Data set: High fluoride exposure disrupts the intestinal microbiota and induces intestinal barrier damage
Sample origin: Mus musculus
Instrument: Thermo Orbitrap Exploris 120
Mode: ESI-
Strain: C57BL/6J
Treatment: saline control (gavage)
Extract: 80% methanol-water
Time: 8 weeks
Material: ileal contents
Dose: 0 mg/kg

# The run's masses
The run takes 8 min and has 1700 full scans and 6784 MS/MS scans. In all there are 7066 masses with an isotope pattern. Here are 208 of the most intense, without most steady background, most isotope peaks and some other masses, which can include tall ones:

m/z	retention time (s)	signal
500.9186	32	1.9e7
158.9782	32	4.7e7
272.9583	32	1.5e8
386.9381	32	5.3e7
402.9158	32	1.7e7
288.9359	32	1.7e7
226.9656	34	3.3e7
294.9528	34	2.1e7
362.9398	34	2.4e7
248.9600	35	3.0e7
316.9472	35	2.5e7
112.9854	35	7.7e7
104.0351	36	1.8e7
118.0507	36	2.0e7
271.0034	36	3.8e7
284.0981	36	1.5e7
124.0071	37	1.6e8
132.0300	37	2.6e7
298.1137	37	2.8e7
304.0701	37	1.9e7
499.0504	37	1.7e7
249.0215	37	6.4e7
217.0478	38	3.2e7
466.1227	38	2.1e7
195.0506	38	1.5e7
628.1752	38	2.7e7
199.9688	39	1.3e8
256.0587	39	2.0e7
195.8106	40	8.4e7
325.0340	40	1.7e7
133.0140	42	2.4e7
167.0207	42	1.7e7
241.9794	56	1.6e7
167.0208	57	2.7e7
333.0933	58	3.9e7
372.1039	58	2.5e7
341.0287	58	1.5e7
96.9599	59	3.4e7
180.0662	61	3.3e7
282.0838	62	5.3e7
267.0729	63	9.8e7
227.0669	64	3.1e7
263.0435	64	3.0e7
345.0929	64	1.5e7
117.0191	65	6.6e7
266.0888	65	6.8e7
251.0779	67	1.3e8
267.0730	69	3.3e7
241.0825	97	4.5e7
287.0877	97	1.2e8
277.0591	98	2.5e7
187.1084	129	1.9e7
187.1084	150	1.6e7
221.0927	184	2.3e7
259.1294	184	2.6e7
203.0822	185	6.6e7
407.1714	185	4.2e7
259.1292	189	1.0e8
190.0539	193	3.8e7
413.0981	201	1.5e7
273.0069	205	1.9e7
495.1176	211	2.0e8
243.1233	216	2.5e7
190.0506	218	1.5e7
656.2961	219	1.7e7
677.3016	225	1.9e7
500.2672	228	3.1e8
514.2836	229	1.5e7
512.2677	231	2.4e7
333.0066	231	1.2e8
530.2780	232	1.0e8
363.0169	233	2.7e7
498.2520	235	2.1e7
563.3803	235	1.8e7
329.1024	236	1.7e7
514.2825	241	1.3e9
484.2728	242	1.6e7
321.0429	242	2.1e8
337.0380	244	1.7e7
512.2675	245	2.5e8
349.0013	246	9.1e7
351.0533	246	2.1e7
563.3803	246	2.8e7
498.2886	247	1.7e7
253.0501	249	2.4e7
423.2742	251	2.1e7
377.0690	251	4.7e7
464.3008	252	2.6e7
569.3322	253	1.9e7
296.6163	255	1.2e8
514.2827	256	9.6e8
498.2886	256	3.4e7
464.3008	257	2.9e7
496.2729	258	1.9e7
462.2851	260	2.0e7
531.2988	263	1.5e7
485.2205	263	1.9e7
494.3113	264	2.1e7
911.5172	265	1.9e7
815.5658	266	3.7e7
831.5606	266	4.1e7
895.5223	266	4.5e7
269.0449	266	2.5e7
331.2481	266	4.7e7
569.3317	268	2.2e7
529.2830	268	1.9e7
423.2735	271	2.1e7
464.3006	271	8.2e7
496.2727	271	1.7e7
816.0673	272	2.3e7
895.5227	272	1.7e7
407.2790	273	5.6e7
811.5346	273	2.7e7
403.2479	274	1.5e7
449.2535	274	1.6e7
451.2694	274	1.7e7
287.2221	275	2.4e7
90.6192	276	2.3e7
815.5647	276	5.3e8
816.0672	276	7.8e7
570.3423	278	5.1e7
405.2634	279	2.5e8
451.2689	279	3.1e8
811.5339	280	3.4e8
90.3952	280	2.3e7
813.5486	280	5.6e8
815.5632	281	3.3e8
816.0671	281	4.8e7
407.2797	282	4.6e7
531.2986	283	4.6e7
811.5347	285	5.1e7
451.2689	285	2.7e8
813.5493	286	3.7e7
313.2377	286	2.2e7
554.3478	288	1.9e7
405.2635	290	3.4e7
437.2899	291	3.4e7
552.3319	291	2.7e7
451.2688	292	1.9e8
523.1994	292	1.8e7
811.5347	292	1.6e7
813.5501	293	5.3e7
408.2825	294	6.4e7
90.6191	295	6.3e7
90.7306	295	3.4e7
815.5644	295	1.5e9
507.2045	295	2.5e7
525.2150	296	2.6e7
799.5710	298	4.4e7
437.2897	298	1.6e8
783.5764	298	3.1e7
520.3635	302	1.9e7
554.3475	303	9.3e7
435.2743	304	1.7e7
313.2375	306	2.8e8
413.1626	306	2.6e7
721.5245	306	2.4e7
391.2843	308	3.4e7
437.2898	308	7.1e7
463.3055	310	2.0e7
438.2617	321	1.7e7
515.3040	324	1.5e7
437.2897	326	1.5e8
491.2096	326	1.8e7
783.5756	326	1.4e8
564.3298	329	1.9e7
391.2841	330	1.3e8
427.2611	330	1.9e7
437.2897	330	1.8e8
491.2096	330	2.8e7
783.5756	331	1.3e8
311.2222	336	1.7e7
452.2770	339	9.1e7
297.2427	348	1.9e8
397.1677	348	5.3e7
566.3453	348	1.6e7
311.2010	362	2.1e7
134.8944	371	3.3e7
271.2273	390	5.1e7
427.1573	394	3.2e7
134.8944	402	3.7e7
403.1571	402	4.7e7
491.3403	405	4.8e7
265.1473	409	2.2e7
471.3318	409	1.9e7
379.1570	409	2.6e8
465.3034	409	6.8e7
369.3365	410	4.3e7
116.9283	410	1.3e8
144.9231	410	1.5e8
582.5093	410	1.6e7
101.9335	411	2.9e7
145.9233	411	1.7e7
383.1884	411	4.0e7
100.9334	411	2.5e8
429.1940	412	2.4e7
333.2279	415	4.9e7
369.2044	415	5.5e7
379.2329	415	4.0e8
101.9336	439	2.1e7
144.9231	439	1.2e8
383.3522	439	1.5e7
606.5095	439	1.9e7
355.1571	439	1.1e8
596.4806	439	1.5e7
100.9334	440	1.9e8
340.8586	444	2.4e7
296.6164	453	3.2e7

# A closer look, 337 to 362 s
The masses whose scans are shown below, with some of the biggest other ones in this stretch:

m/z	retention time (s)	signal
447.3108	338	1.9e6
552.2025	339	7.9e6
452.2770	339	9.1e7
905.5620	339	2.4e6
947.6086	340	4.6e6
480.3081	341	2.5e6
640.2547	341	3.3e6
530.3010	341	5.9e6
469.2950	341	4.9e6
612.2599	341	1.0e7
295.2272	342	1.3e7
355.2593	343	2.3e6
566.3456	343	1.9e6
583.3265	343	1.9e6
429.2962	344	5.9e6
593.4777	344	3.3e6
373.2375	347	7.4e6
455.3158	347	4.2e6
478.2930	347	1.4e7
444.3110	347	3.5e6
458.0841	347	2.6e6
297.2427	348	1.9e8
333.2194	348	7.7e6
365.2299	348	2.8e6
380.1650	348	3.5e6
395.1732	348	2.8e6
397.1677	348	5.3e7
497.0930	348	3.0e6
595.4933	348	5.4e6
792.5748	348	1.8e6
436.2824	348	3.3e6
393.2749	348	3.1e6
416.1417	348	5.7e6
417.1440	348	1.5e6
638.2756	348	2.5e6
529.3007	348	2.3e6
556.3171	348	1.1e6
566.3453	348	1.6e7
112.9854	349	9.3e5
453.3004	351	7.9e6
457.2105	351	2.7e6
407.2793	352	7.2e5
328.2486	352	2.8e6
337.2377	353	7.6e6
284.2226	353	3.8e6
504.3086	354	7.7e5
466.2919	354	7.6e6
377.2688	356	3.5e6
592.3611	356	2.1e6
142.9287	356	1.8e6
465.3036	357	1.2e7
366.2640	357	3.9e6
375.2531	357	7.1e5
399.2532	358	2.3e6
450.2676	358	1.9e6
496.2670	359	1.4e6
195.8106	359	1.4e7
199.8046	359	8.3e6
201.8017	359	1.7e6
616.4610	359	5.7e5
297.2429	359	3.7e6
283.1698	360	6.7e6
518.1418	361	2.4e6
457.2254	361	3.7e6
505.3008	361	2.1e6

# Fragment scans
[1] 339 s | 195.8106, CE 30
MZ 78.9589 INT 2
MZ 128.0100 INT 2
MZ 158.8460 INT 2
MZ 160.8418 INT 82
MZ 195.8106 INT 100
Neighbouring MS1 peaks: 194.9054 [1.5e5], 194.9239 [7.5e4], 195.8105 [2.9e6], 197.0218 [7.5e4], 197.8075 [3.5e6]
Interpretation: Reads as inorganic or metal-containing ion.

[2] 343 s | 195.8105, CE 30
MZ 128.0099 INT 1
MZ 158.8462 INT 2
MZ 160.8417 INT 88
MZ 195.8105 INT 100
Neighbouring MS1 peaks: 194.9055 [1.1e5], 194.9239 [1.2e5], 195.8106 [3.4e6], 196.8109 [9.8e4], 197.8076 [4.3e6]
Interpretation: Reads as inorganic or metal-containing ion. A better scan would help confirm this.

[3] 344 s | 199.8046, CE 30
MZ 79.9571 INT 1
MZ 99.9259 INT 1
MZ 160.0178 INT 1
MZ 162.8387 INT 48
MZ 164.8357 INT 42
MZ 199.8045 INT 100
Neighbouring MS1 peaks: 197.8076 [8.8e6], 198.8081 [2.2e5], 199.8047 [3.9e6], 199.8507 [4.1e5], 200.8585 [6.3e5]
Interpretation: Reads as inorganic or metal-containing ion. A better scan would help confirm this.

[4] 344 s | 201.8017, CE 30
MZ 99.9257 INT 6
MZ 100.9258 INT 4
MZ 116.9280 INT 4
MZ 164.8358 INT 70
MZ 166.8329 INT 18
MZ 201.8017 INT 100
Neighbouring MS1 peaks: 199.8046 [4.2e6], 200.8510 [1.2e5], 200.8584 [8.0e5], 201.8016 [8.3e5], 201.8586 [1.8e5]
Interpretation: Reads as inorganic or metal-containing ion.

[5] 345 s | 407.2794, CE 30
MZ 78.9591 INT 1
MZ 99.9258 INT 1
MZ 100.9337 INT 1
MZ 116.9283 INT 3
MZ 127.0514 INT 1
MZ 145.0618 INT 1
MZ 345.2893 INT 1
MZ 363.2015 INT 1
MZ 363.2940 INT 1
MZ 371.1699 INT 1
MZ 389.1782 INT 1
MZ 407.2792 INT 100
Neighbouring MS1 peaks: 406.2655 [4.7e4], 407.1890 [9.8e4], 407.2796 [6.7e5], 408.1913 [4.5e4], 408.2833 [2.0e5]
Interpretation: Ion formula probably C24H39O5-. A better scan would help confirm this.

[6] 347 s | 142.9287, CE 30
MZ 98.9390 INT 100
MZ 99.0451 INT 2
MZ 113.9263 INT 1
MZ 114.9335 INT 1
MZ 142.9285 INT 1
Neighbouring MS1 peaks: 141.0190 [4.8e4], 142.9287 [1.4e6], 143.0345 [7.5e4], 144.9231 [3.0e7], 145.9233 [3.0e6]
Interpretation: Reads as inorganic or metal-containing ion.

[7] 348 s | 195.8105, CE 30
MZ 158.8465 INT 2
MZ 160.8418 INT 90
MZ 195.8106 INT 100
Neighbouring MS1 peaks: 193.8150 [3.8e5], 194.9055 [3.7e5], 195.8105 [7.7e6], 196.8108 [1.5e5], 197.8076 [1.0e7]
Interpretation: Reads as inorganic or metal-containing ion.

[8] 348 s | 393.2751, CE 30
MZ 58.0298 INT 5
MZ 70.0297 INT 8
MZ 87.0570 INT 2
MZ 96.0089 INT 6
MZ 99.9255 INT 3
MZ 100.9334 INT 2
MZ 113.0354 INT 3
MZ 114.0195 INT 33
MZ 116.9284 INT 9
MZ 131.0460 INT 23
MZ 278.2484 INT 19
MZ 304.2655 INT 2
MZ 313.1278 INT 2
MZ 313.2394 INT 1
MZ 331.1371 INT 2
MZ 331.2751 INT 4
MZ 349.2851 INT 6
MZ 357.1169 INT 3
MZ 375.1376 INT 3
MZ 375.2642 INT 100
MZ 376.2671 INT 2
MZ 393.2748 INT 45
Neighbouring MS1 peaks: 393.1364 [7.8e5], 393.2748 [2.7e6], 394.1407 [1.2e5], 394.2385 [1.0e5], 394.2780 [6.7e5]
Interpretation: C22H37N2O4-; most likely C22H38N2O4 as [M-H]-. No structure assigned. Class: Carboxylic acids and derivatives.
Peak assignments: 393.2748 C22H37N2O4- (precursor); 375.2642 C22H35N2O3- (loss of H2O); 349.2851 C21H37N2O2- (loss of CO2); 278.2484 C18H32NO-; 131.0460 C4H7N2O3-; 114.0195 C4H4NO3-; 96.0089 C4H2NO2-; 70.0297 C3H4NO-; 58.0298 C2H4NO-

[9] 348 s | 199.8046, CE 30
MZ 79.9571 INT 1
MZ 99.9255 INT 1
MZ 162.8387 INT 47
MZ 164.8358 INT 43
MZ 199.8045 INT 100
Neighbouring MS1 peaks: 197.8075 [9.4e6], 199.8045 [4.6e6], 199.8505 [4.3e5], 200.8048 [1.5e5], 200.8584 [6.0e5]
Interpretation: Reads as inorganic or metal-containing ion. A better scan would help confirm this.

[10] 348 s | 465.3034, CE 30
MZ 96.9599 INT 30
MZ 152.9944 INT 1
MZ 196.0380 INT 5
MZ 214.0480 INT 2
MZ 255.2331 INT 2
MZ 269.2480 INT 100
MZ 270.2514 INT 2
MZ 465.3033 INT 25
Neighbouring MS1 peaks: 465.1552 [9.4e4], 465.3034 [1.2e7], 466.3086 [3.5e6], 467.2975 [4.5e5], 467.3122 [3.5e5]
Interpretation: [M-H]- of C27H46O4S; a weak lead is cholesterol sulfate, CC(C)CCCC(C)C1CCC2C3CC=C4CC(OS(=O)(=O)O)CCC4(C)C3CCC12C or something close to it.
Peak assignments: 465.3033 C27H45O4S- (precursor); 269.2480 C17H33O2-; 96.9599 HO4S-

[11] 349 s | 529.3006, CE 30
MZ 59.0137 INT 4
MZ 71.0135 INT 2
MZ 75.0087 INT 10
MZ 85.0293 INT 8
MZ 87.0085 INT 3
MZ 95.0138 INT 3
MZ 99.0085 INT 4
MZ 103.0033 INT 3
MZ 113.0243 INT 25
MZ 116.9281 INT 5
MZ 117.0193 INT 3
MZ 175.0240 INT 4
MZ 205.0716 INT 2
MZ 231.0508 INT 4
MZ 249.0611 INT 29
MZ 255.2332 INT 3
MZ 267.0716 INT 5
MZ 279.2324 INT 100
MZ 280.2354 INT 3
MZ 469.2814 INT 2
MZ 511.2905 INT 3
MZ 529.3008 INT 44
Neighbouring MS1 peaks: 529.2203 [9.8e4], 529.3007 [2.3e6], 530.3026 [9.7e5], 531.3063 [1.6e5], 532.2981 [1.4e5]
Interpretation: Composition C27H45O10-; not identified further. Class: Fatty Acyls.
Peak assignments: 529.3008 C27H45O10- (precursor); 279.2324 C18H31O2-; 267.0716 C9H15O9-; 249.0611 C9H13O8-; 175.0240 C6H7O6-; 113.0243 C5H5O3-; 99.0085 C4H3O3-; 85.0293 C4H5O2-; 75.0087 C2H3O3-

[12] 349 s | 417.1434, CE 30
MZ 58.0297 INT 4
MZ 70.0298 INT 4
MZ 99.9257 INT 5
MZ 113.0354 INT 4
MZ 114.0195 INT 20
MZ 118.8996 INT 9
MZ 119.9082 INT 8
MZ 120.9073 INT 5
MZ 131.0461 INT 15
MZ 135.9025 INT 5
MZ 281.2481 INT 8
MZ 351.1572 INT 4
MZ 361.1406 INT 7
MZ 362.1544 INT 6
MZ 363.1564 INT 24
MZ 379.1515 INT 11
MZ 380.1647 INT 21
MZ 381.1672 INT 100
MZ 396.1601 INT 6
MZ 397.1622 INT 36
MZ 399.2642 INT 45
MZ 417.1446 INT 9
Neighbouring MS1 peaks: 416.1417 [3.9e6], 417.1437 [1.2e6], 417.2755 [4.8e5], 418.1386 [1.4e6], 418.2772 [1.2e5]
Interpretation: Losses from the precursor: HCl to 381.1672.

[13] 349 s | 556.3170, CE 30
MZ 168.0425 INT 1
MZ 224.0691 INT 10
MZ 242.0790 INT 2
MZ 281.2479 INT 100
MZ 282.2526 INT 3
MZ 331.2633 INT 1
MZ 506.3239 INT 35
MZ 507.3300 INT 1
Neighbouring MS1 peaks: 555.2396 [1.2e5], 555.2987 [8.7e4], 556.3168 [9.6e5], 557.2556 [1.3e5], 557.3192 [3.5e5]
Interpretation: A weak lead: LPC 18:1, C26H52NO7P, [M+Cl]-.
Peak assignments: 281.2479 C18H33O2-

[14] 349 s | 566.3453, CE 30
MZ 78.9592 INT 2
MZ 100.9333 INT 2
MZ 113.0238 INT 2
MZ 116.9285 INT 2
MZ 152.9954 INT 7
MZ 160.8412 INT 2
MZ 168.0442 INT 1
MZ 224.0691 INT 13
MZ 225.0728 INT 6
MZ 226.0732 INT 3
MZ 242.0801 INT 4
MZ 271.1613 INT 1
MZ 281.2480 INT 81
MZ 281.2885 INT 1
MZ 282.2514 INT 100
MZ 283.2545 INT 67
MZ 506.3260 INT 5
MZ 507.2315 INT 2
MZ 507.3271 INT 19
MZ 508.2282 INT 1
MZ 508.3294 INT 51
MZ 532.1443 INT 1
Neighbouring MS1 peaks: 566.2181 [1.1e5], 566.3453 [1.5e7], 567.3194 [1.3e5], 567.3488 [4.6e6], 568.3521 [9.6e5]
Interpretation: Elutes with scan 13, and together they fit one molecule, C26H52NO7P, as [M+Cl]- there and [M+HCOO]- here. Fragments are those of a lysophosphatidylcholine. Mass fits LPC 18:1, C26H52NO7P, as [M+HCOO]-.
Peak assignments: 281.2480 C18H33O2-; 224.0691 C7H15NO5P-; 152.9954 C3H6O5P-

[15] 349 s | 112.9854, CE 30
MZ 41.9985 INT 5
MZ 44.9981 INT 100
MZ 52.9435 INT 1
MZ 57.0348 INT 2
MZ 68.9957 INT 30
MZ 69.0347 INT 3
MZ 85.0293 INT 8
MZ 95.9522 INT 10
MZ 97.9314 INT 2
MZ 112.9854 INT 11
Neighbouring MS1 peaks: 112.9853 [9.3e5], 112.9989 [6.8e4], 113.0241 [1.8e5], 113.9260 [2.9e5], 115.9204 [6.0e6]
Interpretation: Composition C2F3O2-; not identified further. Some main peaks are unassigned, so the spectrum may be mixed.

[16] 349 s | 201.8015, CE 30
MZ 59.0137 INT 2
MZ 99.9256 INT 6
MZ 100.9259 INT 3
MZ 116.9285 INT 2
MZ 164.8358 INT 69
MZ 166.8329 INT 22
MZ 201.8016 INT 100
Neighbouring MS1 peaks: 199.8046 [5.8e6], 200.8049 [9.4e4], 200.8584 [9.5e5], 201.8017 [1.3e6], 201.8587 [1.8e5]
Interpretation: Reads as inorganic or metal-containing ion.

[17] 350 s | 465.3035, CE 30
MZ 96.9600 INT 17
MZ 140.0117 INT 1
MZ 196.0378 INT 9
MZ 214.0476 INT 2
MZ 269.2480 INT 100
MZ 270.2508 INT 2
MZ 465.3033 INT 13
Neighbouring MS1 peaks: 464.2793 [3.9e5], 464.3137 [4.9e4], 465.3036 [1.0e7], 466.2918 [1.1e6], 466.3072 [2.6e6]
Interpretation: [M-H]- of C27H46O4S; a weak lead is cholesterol sulfate, CC(C)CCCC(C)C1CCC2C3CC=C4CC(OS(=O)(=O)O)CCC4(C)C3CCC12C or something close to it.
Peak assignments: 465.3033 C27H45O4S- (precursor); 269.2480 C17H33O2-; 96.9600 HO4S-

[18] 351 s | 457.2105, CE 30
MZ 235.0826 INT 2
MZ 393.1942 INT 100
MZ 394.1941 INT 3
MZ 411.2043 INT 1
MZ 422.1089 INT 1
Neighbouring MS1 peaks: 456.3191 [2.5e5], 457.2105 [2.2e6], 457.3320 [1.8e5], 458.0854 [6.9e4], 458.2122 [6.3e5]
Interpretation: Candidate ion formulas, none certain: C21H34N2O7P- 0.16; C19H37O10S- 0.16. Losses from the precursor: CH2O2 + H2O to 393.1942.

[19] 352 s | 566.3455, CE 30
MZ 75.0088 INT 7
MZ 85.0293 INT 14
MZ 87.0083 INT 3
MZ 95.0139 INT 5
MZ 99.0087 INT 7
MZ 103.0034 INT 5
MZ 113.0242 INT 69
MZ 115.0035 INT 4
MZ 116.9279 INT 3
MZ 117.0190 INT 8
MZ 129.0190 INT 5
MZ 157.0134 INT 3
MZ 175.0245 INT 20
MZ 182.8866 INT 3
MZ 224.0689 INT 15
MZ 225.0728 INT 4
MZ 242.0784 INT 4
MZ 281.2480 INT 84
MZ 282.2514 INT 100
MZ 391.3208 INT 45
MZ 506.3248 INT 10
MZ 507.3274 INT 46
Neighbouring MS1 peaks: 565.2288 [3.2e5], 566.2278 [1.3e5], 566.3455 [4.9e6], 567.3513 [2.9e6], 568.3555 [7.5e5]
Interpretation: Elutes with scan 13, and the two masses fit one molecule, C26H52NO7P, as [M+Cl]- there and [M+HCOO]- here. lysophosphatidylcholine; LPC 18:1; C26H52NO7P; [M+HCOO]-. The chain is known only by its carbons and double bonds.
Peak assignments: 506.3248 C25H49NO7P- (loss of C2H4O2); 391.3208 C25H43O3-; 281.2480 C18H33O2-; 224.0689 C7H15NO5P-; 175.0245 C6H7O6-; 129.0190 C5H5O4-; 117.0190 C4H5O4-; 113.0242 C5H5O3-; 103.0034 C3H3O4-; 99.0087 C4H3O3-; 95.0139 C5H3O2-; 85.0293 C4H5O2-; 75.0088 C2H3O3-

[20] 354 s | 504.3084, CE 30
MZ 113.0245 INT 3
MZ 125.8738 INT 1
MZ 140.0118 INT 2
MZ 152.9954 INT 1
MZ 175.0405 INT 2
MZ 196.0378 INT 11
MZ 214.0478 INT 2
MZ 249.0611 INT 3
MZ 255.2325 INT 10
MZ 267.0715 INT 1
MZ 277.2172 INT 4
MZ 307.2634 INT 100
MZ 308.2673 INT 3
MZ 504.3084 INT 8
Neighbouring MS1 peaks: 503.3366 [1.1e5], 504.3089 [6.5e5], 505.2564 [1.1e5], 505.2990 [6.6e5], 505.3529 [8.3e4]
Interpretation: Level 3: LPE 20:2 | C25H48NO7P | [M-H]-.
Peak assignments: 504.3084 C25H47NO7P- (precursor); 307.2634 C20H35O2-; 255.2325 C16H31O2-; 196.0378 C5H11NO5P-

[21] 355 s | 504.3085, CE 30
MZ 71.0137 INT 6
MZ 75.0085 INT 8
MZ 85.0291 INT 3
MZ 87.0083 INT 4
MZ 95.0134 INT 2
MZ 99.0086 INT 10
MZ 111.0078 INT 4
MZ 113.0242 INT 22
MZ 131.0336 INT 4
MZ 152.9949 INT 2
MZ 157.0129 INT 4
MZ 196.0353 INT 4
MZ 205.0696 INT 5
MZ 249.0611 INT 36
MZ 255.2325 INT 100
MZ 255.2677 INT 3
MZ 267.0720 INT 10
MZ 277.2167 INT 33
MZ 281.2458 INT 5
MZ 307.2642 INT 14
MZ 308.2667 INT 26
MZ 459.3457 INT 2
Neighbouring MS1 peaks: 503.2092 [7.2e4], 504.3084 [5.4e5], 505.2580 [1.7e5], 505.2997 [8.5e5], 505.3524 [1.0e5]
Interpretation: A weak lead: LPE 20:2, C25H48NO7P, [M-H]-. A better scan would help confirm this.
Peak assignments: 307.2642 C20H35O2-; 277.2167 C18H29O2-; 255.2325 C16H31O2-; 113.0242 C5H5O3-; 99.0086 C4H3O3-; 87.0083 C3H3O3-; 75.0085 C2H3O3-; 71.0137 C3H3O2-

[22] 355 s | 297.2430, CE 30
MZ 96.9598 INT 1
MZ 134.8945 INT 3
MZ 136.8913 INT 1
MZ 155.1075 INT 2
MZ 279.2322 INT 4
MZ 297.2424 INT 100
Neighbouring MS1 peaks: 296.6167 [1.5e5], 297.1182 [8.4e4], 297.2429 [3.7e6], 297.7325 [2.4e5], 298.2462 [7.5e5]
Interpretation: Composition C18H33O3-; not identified further. Class: Fatty Acyls.
Peak assignments: 297.2424 C18H33O3- (precursor); 279.2322 C18H31O2- (loss of H2O); 155.1075 C9H15O2-

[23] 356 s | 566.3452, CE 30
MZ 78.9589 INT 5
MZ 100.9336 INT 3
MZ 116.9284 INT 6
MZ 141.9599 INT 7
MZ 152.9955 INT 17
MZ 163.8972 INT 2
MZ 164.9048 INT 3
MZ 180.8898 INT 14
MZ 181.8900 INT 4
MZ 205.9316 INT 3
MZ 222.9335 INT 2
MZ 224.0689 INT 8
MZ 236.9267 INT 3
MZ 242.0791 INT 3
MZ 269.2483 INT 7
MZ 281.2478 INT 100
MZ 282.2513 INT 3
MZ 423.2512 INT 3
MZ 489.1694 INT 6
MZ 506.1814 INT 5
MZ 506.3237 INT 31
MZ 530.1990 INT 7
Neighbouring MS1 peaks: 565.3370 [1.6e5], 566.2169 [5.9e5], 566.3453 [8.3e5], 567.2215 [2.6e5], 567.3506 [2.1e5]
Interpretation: Elutes with scan 13, and the two masses fit one molecule, C26H52NO7P, as [M+Cl]- there and [M+HCOO]- here. LPC 18:1, C26H52NO7P, [M+HCOO]-; lysophosphatidylcholine by its class-specific fragments.
Peak assignments: 506.3237 C25H49NO7P- (loss of C2H4O2); 281.2478 C18H33O2-; 269.2483 C17H33O2-; 224.0689 C7H15NO5P-; 152.9955 C3H6O5P-; 78.9589 O3P-

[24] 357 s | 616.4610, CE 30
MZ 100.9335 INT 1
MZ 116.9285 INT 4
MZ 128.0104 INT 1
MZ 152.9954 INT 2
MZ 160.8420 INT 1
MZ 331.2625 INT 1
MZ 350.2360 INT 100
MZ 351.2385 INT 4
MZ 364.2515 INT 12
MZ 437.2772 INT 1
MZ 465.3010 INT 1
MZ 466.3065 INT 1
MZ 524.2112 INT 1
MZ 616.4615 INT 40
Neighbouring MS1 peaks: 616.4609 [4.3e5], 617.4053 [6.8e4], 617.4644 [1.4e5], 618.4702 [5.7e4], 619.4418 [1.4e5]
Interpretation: C34H66NO6S-; most likely C34H67NO6S as [M-H]-. No structure assigned. Class: Fatty Acyls.
Peak assignments: 616.4615 C34H66NO6S- (precursor); 364.2515 C18H38NO4S-; 350.2360 C17H36NO4S-

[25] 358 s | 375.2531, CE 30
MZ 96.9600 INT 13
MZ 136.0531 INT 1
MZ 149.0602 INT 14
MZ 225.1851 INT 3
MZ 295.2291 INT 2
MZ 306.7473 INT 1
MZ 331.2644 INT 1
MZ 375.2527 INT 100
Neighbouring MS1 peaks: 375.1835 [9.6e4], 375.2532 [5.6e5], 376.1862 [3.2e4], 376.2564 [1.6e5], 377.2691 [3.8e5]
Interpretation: Ion formula probably C23H35O4-.
Peak assignments: 375.2527 C23H35O4- (precursor); 331.2644 C22H35O2- (loss of CO2); 225.1851 C14H25O2-; 149.0602 C9H9O2-
Chance of each structure for C23H36O4 [M-H]-: 9'-Carboxy-gamma-chromanol, Cc1c(O)cc2c(c1C)OC(C)(CCCC(C)CCCC(C)C(=O)O)CC2 (0.27); not listed (0.73)

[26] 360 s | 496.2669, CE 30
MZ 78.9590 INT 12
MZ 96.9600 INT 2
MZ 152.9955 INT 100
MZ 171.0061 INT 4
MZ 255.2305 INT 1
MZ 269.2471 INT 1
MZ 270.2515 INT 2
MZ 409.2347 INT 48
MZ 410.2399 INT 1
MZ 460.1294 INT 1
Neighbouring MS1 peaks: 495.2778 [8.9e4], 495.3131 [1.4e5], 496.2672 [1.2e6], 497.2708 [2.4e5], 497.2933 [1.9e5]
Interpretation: Likely the lipid LPS 16:0 (C22H44NO9P, [M-H]-).
Peak assignments: 409.2347 C19H38O7P- (loss of C3H5NO2); 171.0061 C3H8O6P-; 152.9955 C3H6O5P-; 78.9590 O3P-

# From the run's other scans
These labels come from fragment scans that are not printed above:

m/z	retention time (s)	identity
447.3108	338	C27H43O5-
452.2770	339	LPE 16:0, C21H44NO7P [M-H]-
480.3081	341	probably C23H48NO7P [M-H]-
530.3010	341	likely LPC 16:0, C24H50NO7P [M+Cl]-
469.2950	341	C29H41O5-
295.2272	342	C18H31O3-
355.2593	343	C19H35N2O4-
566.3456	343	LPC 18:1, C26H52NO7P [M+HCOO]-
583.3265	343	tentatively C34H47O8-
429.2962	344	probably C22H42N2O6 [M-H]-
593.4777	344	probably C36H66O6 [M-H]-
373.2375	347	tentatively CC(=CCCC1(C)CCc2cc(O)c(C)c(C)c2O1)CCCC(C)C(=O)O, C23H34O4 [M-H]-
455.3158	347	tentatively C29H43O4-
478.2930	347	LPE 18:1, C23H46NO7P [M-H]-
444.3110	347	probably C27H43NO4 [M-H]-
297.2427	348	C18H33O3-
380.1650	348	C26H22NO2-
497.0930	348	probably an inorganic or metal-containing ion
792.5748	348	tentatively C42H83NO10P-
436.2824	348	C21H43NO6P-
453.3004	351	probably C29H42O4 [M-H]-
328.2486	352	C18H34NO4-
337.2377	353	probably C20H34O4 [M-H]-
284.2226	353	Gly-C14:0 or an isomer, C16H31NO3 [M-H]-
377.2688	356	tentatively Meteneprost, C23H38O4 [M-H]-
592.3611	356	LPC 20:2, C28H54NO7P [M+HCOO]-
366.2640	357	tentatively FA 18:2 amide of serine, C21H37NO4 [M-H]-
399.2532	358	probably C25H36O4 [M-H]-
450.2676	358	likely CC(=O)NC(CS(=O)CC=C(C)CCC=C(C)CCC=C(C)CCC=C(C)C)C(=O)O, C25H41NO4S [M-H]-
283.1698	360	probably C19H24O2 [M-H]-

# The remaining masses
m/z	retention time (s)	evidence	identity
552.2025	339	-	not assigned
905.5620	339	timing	probably [2M-H]- of the molecule that gives 452.2770 (LPE 16:0)
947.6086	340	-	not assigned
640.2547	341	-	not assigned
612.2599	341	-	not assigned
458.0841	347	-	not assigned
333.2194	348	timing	probably [M+Cl]- of the molecule that gives 297.2427 (C18H34O3)
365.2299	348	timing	probably [M-H+HCOONa]- of the molecule that gives 297.2427 (C18H34O3)
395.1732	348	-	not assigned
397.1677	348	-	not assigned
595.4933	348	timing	probably [2M-H]- of the molecule that gives 297.2427 (C18H34O3)
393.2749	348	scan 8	probably C22H38N2O4 [M-H]-
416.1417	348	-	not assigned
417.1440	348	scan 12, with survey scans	probably an isotope peak of 416.1417
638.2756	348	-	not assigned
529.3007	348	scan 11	C27H45O10-
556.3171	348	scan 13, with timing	probably [M+Cl]- of the molecule that gives 566.3453 (LPC 18:1)
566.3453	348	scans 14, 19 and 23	LPC 18:1, C26H52NO7P [M+HCOO]-
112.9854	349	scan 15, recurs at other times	probably C2F3O2- (the spectrum may be mixed) (perhaps background, or a peak's tail)
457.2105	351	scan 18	not assigned
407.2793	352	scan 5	tentatively C24H39O5-
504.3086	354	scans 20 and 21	LPE 20:2, C25H48NO7P [M-H]-
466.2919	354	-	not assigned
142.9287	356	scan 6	probably an inorganic or metal-containing ion
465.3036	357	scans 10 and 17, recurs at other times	tentatively cholesterol sulfate or an isomer, C27H46O4S [M-H]- (perhaps background, or a peak's tail)
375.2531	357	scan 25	tentatively C23H35O4-
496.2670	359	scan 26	likely LPS 16:0, C22H44NO9P [M-H]-
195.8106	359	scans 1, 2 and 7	probably an inorganic or metal-containing ion
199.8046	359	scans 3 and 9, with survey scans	probably an isotope peak of 197.8076
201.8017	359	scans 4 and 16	probably an inorganic or metal-containing ion
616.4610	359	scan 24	probably C34H67NO6S [M-H]-
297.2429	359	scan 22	C18H33O3-
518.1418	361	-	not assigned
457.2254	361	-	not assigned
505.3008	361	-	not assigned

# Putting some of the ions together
- At 339 s, 2 masses probably come from one molecule, LPE 16:0 (C21H44NO7P): 452.2770 [M-H]- and 905.5620 [2M-H]-.
- At 348 s, 4 masses probably come from one molecule, C18H34O3: 297.2427 [M-H]-, 333.2194 [M+Cl]-, 365.2299 [M-H+HCOONa]- and 595.4933 [2M-H]-.
- At 348 s, 2 masses probably come from one molecule, LPC 18:1 (C26H52NO7P): 566.3453 [M+HCOO]- and 556.3171 [M+Cl]-.